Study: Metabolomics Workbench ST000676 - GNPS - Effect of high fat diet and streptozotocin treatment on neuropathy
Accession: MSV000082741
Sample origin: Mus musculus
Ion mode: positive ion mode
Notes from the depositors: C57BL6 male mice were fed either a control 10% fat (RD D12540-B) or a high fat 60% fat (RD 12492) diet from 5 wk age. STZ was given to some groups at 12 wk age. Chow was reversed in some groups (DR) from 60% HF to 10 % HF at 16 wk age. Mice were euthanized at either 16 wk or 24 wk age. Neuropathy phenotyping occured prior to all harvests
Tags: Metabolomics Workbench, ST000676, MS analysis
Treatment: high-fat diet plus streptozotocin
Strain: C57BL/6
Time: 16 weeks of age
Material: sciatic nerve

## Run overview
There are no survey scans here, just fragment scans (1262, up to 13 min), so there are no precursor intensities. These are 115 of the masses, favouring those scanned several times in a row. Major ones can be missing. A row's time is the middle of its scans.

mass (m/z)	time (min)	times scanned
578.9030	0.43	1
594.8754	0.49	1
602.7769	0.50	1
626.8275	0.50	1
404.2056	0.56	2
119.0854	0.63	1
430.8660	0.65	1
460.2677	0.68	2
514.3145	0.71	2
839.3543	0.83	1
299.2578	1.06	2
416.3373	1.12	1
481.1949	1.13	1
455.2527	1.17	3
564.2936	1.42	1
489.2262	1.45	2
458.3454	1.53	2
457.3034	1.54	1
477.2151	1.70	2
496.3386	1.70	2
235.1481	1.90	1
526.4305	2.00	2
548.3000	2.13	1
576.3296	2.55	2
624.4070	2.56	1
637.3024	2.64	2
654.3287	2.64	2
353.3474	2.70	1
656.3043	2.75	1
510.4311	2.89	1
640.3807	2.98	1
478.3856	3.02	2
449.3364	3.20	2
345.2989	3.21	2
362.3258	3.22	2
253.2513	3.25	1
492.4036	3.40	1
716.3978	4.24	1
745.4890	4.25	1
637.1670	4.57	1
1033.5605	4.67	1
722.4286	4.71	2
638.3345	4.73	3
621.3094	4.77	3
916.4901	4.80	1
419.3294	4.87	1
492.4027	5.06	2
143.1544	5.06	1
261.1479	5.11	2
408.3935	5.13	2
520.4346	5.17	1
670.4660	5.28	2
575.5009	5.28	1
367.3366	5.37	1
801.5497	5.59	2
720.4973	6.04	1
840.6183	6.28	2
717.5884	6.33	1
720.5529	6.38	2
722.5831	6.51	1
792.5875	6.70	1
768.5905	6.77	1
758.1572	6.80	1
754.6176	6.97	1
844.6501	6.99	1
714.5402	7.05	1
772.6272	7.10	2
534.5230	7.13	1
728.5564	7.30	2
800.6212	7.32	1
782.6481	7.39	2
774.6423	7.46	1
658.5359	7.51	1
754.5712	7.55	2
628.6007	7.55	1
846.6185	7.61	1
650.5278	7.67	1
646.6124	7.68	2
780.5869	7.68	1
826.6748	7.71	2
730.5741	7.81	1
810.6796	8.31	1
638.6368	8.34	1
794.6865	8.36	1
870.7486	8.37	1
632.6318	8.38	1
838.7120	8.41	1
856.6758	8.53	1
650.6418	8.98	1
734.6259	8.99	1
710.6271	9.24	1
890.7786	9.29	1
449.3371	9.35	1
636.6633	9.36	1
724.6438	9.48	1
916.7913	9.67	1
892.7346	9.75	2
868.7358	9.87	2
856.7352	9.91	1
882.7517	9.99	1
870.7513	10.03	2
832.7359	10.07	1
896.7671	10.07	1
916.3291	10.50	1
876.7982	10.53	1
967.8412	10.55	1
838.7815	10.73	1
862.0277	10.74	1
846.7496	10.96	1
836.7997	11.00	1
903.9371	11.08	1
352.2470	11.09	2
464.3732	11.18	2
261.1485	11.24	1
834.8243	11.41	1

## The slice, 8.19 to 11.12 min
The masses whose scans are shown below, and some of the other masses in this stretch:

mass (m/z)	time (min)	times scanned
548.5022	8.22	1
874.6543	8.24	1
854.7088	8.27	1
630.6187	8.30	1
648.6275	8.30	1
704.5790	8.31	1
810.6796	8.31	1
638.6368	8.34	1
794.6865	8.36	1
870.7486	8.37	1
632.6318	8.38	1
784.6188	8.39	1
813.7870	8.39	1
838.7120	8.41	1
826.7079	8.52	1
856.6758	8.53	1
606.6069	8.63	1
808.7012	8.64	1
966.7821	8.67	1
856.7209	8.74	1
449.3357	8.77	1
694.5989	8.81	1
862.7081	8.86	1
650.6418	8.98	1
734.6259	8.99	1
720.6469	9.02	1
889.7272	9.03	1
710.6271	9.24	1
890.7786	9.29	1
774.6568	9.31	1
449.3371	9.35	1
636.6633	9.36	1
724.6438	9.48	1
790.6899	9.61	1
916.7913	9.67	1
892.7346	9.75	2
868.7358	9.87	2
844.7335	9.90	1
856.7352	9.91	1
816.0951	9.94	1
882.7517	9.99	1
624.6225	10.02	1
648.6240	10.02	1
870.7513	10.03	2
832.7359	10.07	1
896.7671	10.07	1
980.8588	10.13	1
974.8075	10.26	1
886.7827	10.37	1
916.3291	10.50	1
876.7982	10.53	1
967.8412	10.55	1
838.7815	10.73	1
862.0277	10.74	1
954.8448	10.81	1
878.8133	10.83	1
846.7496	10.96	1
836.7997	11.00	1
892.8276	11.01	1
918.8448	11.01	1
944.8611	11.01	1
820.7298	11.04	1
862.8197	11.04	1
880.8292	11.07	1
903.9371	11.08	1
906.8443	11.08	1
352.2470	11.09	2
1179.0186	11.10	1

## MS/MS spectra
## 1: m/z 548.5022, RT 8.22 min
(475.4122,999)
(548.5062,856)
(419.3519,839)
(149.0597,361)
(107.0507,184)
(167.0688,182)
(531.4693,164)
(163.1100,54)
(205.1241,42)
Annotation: Likely Irganox 1076, CCCCCCCCCCCCCCCCCCOC(=O)CCc1cc(C(C)(C)C)c(O)c(C(C)(C)C)c1 or a close isomer (C35H62O3, [M+NH4]+). (p = 0.77).
Fragment ions: 149.0597: C9H9O2+; 419.3519: C27H47O3+ loss of C8H19N; 475.4122: C31H55O3+ loss of C4H11N; 548.5062: precursor

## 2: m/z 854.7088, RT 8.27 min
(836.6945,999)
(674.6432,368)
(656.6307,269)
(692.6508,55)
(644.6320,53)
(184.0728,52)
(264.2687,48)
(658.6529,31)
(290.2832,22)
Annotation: A weak lead: HexCer 44:2;O3, C50H95NO9, [M+H]+. (p = 0.51).
Fragment ions: 264.2687: C18H34N+; 644.6320: C43H82NO2+; 656.6307: C44H82NO2+ loss of C6H14O7; 674.6432: C44H84NO3+ loss of C6H12O6; 692.6508: C44H86NO4+ loss of C6H10O5; 836.6945: C50H94NO8+ loss of H2O

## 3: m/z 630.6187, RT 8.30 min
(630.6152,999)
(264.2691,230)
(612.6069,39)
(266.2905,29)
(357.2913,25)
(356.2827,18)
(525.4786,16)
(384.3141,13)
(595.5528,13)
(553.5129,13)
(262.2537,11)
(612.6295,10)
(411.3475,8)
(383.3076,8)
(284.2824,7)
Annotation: Best ion formula, uncertain: C42H80NO2+. A better scan would help confirm this. (p = 0.75).
Fragment ions: 262.2537: C18H32N+; 264.2691: C18H34N+; 612.6069: C42H78NO+ loss of H2O; 630.6152: precursor

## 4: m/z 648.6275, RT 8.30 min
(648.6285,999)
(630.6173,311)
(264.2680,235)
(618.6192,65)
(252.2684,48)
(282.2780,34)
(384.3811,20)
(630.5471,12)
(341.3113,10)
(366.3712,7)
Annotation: Lipid: Cer 18:1;O2/24:1 (C42H81NO3, [M+H]+).
Fragment ions: 252.2684: C17H34N+; 264.2680: C18H34N+; 282.2780: C18H36NO+; 384.3811: C24H50NO2+; 618.6192: C41H80NO2+ loss of CH2O; 630.6173: C42H80NO2+ loss of H2O; 648.6285: precursor

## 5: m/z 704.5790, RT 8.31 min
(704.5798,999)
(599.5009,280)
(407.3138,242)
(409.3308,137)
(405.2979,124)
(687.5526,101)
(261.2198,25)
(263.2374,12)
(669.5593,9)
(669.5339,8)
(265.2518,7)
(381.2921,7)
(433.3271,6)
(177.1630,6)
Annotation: Likely formula C43H74O6 ([M+NH4]+, ion C43H78NO6+). (p = 0.98). Likely class: Glycerolipids.
Fragment ions: 261.2198: C18H29O+; 263.2374: C18H31O+; 405.2979: C25H41O4+; 407.3138: C25H43O4+; 409.3308: C25H45O4+; 599.5009: C39H67O4+ loss of C4H11NO2; 687.5526: C43H75O6+ loss of NH3; 704.5798: precursor

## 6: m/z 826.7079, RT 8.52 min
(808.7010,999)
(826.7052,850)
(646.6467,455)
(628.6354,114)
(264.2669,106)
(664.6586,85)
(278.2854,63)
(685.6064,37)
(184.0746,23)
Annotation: Neutral losses: H2O to 808.7010, C6H12O6 to 646.6467.

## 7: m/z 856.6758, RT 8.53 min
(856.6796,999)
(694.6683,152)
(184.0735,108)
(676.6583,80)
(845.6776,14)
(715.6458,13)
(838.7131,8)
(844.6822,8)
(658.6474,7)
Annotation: Best ion formula, uncertain: C49H95NO8P+. (p = 0.73).
Fragment ions: 184.0735: C5H15NO4P+; 658.6474: C44H84NO2+ loss of C5H11O6P; 676.6583: C44H86NO3+ loss of C5H9O5P; 694.6683: C44H88NO4+ loss of C5H7O4P; 856.6796: precursor

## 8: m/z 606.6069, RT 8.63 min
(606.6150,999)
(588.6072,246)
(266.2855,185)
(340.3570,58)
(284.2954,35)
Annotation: Best ion formula, uncertain: C40H78NO2+. The selected precursor is its M+2 isotope peak.

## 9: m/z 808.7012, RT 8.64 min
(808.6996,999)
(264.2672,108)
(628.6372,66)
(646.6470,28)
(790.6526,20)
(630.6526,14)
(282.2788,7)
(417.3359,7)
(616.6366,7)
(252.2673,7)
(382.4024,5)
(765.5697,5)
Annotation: Likely formula C49H95NO8 ([M+H-H2O]+, ion C49H94NO7+). (p = 0.98).
Fragment ions: 252.2673: C17H34N+; 264.2672: C18H34N+; 282.2788: C18H36NO+; 382.4024: C25H52NO+; 417.3359: C27H45O3+; 616.6366: C42H82NO+ loss of C7H12O6; 628.6372: C43H82NO+ loss of C6H12O6; 630.6526: C43H84NO+ loss of C6H10O6; 646.6470: C43H84NO2+ loss of C6H10O5; 808.6996: precursor

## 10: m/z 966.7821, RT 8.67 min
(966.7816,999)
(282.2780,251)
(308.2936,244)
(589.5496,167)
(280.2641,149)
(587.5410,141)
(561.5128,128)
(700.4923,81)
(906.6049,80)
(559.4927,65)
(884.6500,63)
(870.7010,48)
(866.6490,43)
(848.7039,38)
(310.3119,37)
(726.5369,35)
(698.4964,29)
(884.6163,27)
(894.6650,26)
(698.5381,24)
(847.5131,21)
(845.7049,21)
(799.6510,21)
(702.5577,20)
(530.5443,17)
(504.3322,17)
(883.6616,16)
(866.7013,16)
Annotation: Best ion formula, uncertain: C57H109NO8P+. A better scan would help confirm this. (p = 0.74).
Fragment ions: 280.2641: C18H34NO+; 282.2780: C18H36NO+; 308.2936: C20H38NO+; 587.5410: C39H71O3+; 700.4923: C38H71NO8P+; 866.7013: C51H97NO7P+ loss of C6H12O; 966.7816: precursor

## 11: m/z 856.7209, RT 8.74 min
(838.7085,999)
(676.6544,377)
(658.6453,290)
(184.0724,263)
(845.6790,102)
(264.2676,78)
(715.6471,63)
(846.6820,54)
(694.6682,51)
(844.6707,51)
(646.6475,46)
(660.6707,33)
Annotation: A weak lead: HexCer 44:1;O3, C50H97NO9, [M+H]+. (p = 0.50).
Fragment ions: 264.2676: C18H34N+; 646.6475: C43H84NO2+; 658.6453: C44H84NO2+ loss of C6H14O7; 676.6544: C48H84O+•; 694.6682: C44H88NO4+ loss of C6H10O5; 715.6471: C43H87O7+ loss of C7H11NO2; 838.7085: C50H96NO8+ loss of H2O

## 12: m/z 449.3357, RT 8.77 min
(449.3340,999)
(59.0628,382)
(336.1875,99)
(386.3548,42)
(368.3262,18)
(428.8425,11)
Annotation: Best ion formula, uncertain: C26H45N2O4+. This ion alone may not settle the call.

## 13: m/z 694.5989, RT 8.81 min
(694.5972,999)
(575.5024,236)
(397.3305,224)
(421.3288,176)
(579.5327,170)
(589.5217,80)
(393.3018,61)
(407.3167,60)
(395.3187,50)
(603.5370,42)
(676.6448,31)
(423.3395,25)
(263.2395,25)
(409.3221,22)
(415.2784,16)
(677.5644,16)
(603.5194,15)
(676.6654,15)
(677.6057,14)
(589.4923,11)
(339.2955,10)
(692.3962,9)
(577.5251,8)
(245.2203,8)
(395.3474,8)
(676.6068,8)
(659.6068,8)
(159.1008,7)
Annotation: Composition C42H80NO6+; not identified further. (p = 0.97). Likely class: Glycerolipids.
Fragment ions: 397.3305: C24H45O4+; 407.3167: C25H43O4+; 421.3288: C26H45O4+; 575.5024: C37H67O4+ loss of C5H13NO2; 579.5327: C37H71O4+ loss of C5H9NO2; 589.5217: C41H67NO+•; 694.5972: precursor

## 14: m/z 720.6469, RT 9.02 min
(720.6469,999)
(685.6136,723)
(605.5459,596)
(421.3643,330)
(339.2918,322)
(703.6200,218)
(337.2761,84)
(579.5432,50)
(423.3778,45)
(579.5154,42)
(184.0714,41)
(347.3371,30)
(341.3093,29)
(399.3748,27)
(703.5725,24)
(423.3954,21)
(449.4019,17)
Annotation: Composition C45H86NO5+; not identified further. (p = 0.99). Likely class: Glycerolipids.
Fragment ions: 337.2761: C24H35N+•; 339.2918: C24H37N+•; 605.5459: C39H73O4+ loss of C6H13NO; 685.6136: C45H81O4+ loss of H2O + NH3; 703.6200: C45H83O5+ loss of NH3; 720.6469: precursor

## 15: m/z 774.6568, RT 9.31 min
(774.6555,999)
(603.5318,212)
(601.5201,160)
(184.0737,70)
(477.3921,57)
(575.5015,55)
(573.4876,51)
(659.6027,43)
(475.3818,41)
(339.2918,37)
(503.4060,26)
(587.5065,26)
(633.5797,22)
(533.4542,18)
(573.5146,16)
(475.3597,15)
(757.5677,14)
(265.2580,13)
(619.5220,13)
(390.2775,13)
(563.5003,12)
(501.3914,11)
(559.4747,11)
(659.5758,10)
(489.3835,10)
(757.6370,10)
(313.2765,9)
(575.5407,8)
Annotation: Formula only (level 4): ion C48H88NO6+; adduct uncertain.
Fragment ions: 339.2918: C24H37N+•; 390.2775: C27H36NO+; 477.3921: C30H53O4+; 501.3914: C32H53O4+; 503.4060: C32H55O4+; 533.4542: C34H61O4+; 563.5003: C36H67O4+; 573.4876: C37H65O4+; 575.5015: C37H67O4+ loss of C11H21NO2; 601.5201: C39H69O4+ loss of C9H19NO2; 603.5318: C39H71O4+ loss of C9H17NO2; 633.5797: C41H77O4+ loss of C7H11NO2; 659.5758: C46H75O2+; 757.6370: C48H85O6+ loss of NH3; 774.6555: precursor

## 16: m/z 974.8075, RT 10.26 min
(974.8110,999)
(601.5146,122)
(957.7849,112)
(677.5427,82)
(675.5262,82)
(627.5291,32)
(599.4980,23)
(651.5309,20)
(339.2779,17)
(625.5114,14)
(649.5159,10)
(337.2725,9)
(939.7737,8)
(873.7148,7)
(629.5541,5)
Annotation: Likely formula C63H104O6 ([M+NH4]+, ion C63H108NO6+). (p = 0.96).
Fragment ions: 337.2725: C21H37O3+; 601.5146: C39H69O4+; 649.5159: C43H69O4+; 651.5309: C43H71O4+; 939.7737: C63H103O5+ loss of H2O + NH3; 957.7849: C63H105O6+ loss of NH3; 974.8110: precursor

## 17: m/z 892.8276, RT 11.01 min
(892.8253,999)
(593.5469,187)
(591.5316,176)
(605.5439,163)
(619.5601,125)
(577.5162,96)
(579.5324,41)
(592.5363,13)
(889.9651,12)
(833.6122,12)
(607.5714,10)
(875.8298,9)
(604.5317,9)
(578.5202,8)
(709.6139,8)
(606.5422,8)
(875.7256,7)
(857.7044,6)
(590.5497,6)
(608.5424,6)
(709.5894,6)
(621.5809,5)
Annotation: triacylglycerol; TG 53:1; C56H106O6; [M+NH4]+.
Fragment ions: 577.5162: C37H69O4+; 579.5324: C37H71O4+; 591.5316: C38H71O4+; 593.5469: C38H73O4+; 606.5422: C38H72NO4+; 892.8253: precursor

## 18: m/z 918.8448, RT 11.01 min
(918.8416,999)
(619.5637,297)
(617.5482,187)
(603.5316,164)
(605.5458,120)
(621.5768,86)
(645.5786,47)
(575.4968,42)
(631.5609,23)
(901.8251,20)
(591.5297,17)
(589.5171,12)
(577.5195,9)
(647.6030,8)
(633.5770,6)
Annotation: Level 3: TG 55:2 | C58H108O6 | [M+NH4]+.
Fragment ions: 589.5171: C38H69O4+; 603.5316: C39H71O4+; 605.5458: C39H73O4+; 617.5482: C40H73O4+; 619.5637: C40H75O4+; 645.5786: C42H77O4+; 901.8251: C58H109O6+ loss of NH3; 918.8416: precursor

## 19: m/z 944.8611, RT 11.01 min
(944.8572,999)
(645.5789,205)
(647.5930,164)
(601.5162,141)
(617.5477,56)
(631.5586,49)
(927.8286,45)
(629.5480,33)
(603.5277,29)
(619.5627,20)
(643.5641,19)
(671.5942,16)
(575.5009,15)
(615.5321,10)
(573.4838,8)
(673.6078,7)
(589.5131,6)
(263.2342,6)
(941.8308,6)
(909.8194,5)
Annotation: Composition C60H114NO6+; not identified further. (p = 0.99). Likely class: Glycerolipids.
Fragment ions: 575.5009: C37H67O4+; 601.5162: C39H69O4+; 615.5321: C40H71O4+; 617.5477: C40H73O4+; 619.5627: C40H75O4+; 629.5480: C41H73O4+; 643.5641: C42H75O4+; 645.5789: C42H77O4+; 647.5930: C42H79O4+; 671.5942: C44H79O4+; 944.8572: precursor

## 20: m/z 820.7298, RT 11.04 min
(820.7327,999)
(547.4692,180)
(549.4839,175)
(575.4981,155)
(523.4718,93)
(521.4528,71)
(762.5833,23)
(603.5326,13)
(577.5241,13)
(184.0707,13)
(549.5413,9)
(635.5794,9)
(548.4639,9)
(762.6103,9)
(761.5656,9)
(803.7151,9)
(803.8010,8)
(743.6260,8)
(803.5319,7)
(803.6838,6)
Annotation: Likely formula C51H94O6 ([M+NH4]+, ion C51H98NO6+). (p = 0.97). Likely class: Glycerolipids.
Fragment ions: 521.4528: C33H61O4+; 523.4718: C33H63O4+; 547.4692: C35H63O4+; 548.4639: C34H62NO4+; 549.4839: C35H65O4+; 603.5326: C39H71O4+; 803.7151: C51H95O6+ loss of NH3; 820.7327: precursor

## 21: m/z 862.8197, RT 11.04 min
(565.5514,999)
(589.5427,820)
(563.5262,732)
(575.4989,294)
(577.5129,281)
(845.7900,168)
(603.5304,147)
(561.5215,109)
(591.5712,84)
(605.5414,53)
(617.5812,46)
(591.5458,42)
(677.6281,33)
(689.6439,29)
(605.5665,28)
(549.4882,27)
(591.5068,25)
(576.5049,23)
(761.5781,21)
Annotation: Composition C55H108NO5+; not identified further. (p = 1.00).
Fragment ions: 561.5215: C37H69O3+; 565.5514: C37H73O3+; 589.5427: C38H71NO3+•; 591.5712: C39H75O3+; 845.7900: C55H105O5+ loss of NH3

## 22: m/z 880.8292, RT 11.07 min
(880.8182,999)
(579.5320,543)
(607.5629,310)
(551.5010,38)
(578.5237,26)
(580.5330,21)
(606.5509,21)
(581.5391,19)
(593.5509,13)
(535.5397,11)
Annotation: triacylglycerol; TG 52:0; C55H106O6; [M+NH4]+.
Fragment ions: 551.5010: C35H67O4+; 579.5320: C37H71O4+; 607.5629: C39H75O4+

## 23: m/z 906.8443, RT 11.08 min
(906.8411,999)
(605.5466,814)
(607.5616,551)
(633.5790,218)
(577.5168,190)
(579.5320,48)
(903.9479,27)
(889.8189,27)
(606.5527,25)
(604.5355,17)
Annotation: [M+NH4]+ of TG 54:1, C57H108O6 (rule-based lipid annotation).
Fragment ions: 577.5168: C37H69O4+; 579.5320: C37H71O4+; 605.5466: C39H73O4+; 607.5616: C39H75O4+; 633.5790: C41H77O4+; 906.8411: precursor

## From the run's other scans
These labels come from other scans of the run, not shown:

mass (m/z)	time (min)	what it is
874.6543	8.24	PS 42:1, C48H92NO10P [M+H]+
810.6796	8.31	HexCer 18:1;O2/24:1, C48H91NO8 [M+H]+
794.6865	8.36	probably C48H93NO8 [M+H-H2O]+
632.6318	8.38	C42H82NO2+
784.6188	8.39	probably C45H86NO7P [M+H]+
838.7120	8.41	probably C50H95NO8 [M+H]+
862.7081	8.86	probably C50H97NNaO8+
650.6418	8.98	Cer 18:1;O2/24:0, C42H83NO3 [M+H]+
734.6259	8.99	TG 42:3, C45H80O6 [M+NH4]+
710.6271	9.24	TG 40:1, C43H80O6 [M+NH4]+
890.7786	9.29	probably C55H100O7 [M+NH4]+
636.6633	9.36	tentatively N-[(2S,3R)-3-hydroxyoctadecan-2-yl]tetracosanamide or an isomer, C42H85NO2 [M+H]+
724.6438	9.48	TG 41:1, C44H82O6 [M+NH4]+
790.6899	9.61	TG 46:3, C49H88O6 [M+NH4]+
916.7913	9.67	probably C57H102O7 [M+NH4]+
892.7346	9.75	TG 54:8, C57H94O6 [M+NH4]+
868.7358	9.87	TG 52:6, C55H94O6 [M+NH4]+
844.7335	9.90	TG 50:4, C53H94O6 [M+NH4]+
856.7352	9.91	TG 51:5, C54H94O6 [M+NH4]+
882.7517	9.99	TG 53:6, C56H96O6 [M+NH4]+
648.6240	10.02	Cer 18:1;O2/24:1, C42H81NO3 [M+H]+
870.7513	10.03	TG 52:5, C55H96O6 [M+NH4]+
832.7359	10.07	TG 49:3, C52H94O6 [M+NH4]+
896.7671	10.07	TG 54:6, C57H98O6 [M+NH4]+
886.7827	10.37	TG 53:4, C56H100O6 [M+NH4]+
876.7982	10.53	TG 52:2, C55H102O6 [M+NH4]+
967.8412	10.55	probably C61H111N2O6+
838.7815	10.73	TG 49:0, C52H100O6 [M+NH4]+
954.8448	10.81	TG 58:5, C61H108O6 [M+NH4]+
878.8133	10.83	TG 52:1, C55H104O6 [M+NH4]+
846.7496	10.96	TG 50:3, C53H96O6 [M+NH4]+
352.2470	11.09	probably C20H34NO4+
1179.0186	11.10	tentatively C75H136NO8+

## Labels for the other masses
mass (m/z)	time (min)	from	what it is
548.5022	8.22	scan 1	likely Irganox 1076 or an isomer, C35H62O3 [M+NH4]+, usually a lab contaminant
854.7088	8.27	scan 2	tentatively HexCer 44:2;O3, C50H95NO9 [M+H]+
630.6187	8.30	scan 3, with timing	probably [M+H-H2O]+ of the molecule that gives 648.6275 (Cer 18:1;O2/24:1)
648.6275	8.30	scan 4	Cer 18:1;O2/24:1, C42H81NO3 [M+H]+
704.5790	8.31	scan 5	probably C43H74O6 [M+NH4]+
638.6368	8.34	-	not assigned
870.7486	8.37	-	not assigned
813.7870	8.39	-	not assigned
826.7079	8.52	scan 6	not assigned
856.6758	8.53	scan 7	tentatively C49H95NO8P+
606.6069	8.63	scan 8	perhaps an isotope peak of C40H78NO2+
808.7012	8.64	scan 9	probably C49H95NO8 [M+H-H2O]+
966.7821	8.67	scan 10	tentatively C57H109NO8P+
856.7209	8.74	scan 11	tentatively HexCer 44:1;O3, C50H97NO9 [M+H]+
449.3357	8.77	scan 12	tentatively C26H45N2O4+
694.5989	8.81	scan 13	C42H80NO6+
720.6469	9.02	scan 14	C45H86NO5+
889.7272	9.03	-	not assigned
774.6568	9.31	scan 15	C48H88NO6+
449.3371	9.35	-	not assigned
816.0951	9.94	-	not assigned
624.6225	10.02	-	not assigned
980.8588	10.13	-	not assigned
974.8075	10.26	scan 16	probably C63H104O6 [M+NH4]+
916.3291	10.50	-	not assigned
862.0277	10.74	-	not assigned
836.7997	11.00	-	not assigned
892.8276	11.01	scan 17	TG 53:1, C56H106O6 [M+NH4]+
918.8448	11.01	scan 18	TG 55:2, C58H108O6 [M+NH4]+
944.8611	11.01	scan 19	C60H114NO6+
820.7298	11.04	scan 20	probably C51H94O6 [M+NH4]+
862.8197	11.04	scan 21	C55H108NO5+
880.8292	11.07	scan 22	TG 52:0, C55H106O6 [M+NH4]+
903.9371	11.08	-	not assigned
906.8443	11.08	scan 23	TG 54:1, C57H108O6 [M+NH4]+

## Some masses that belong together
- At 8.30 min, 2 masses probably come from one molecule, Cer 18:1;O2/24:1 (C42H81NO3): 648.6275 [M+H]+ and 630.6187 [M+H-H2O]+.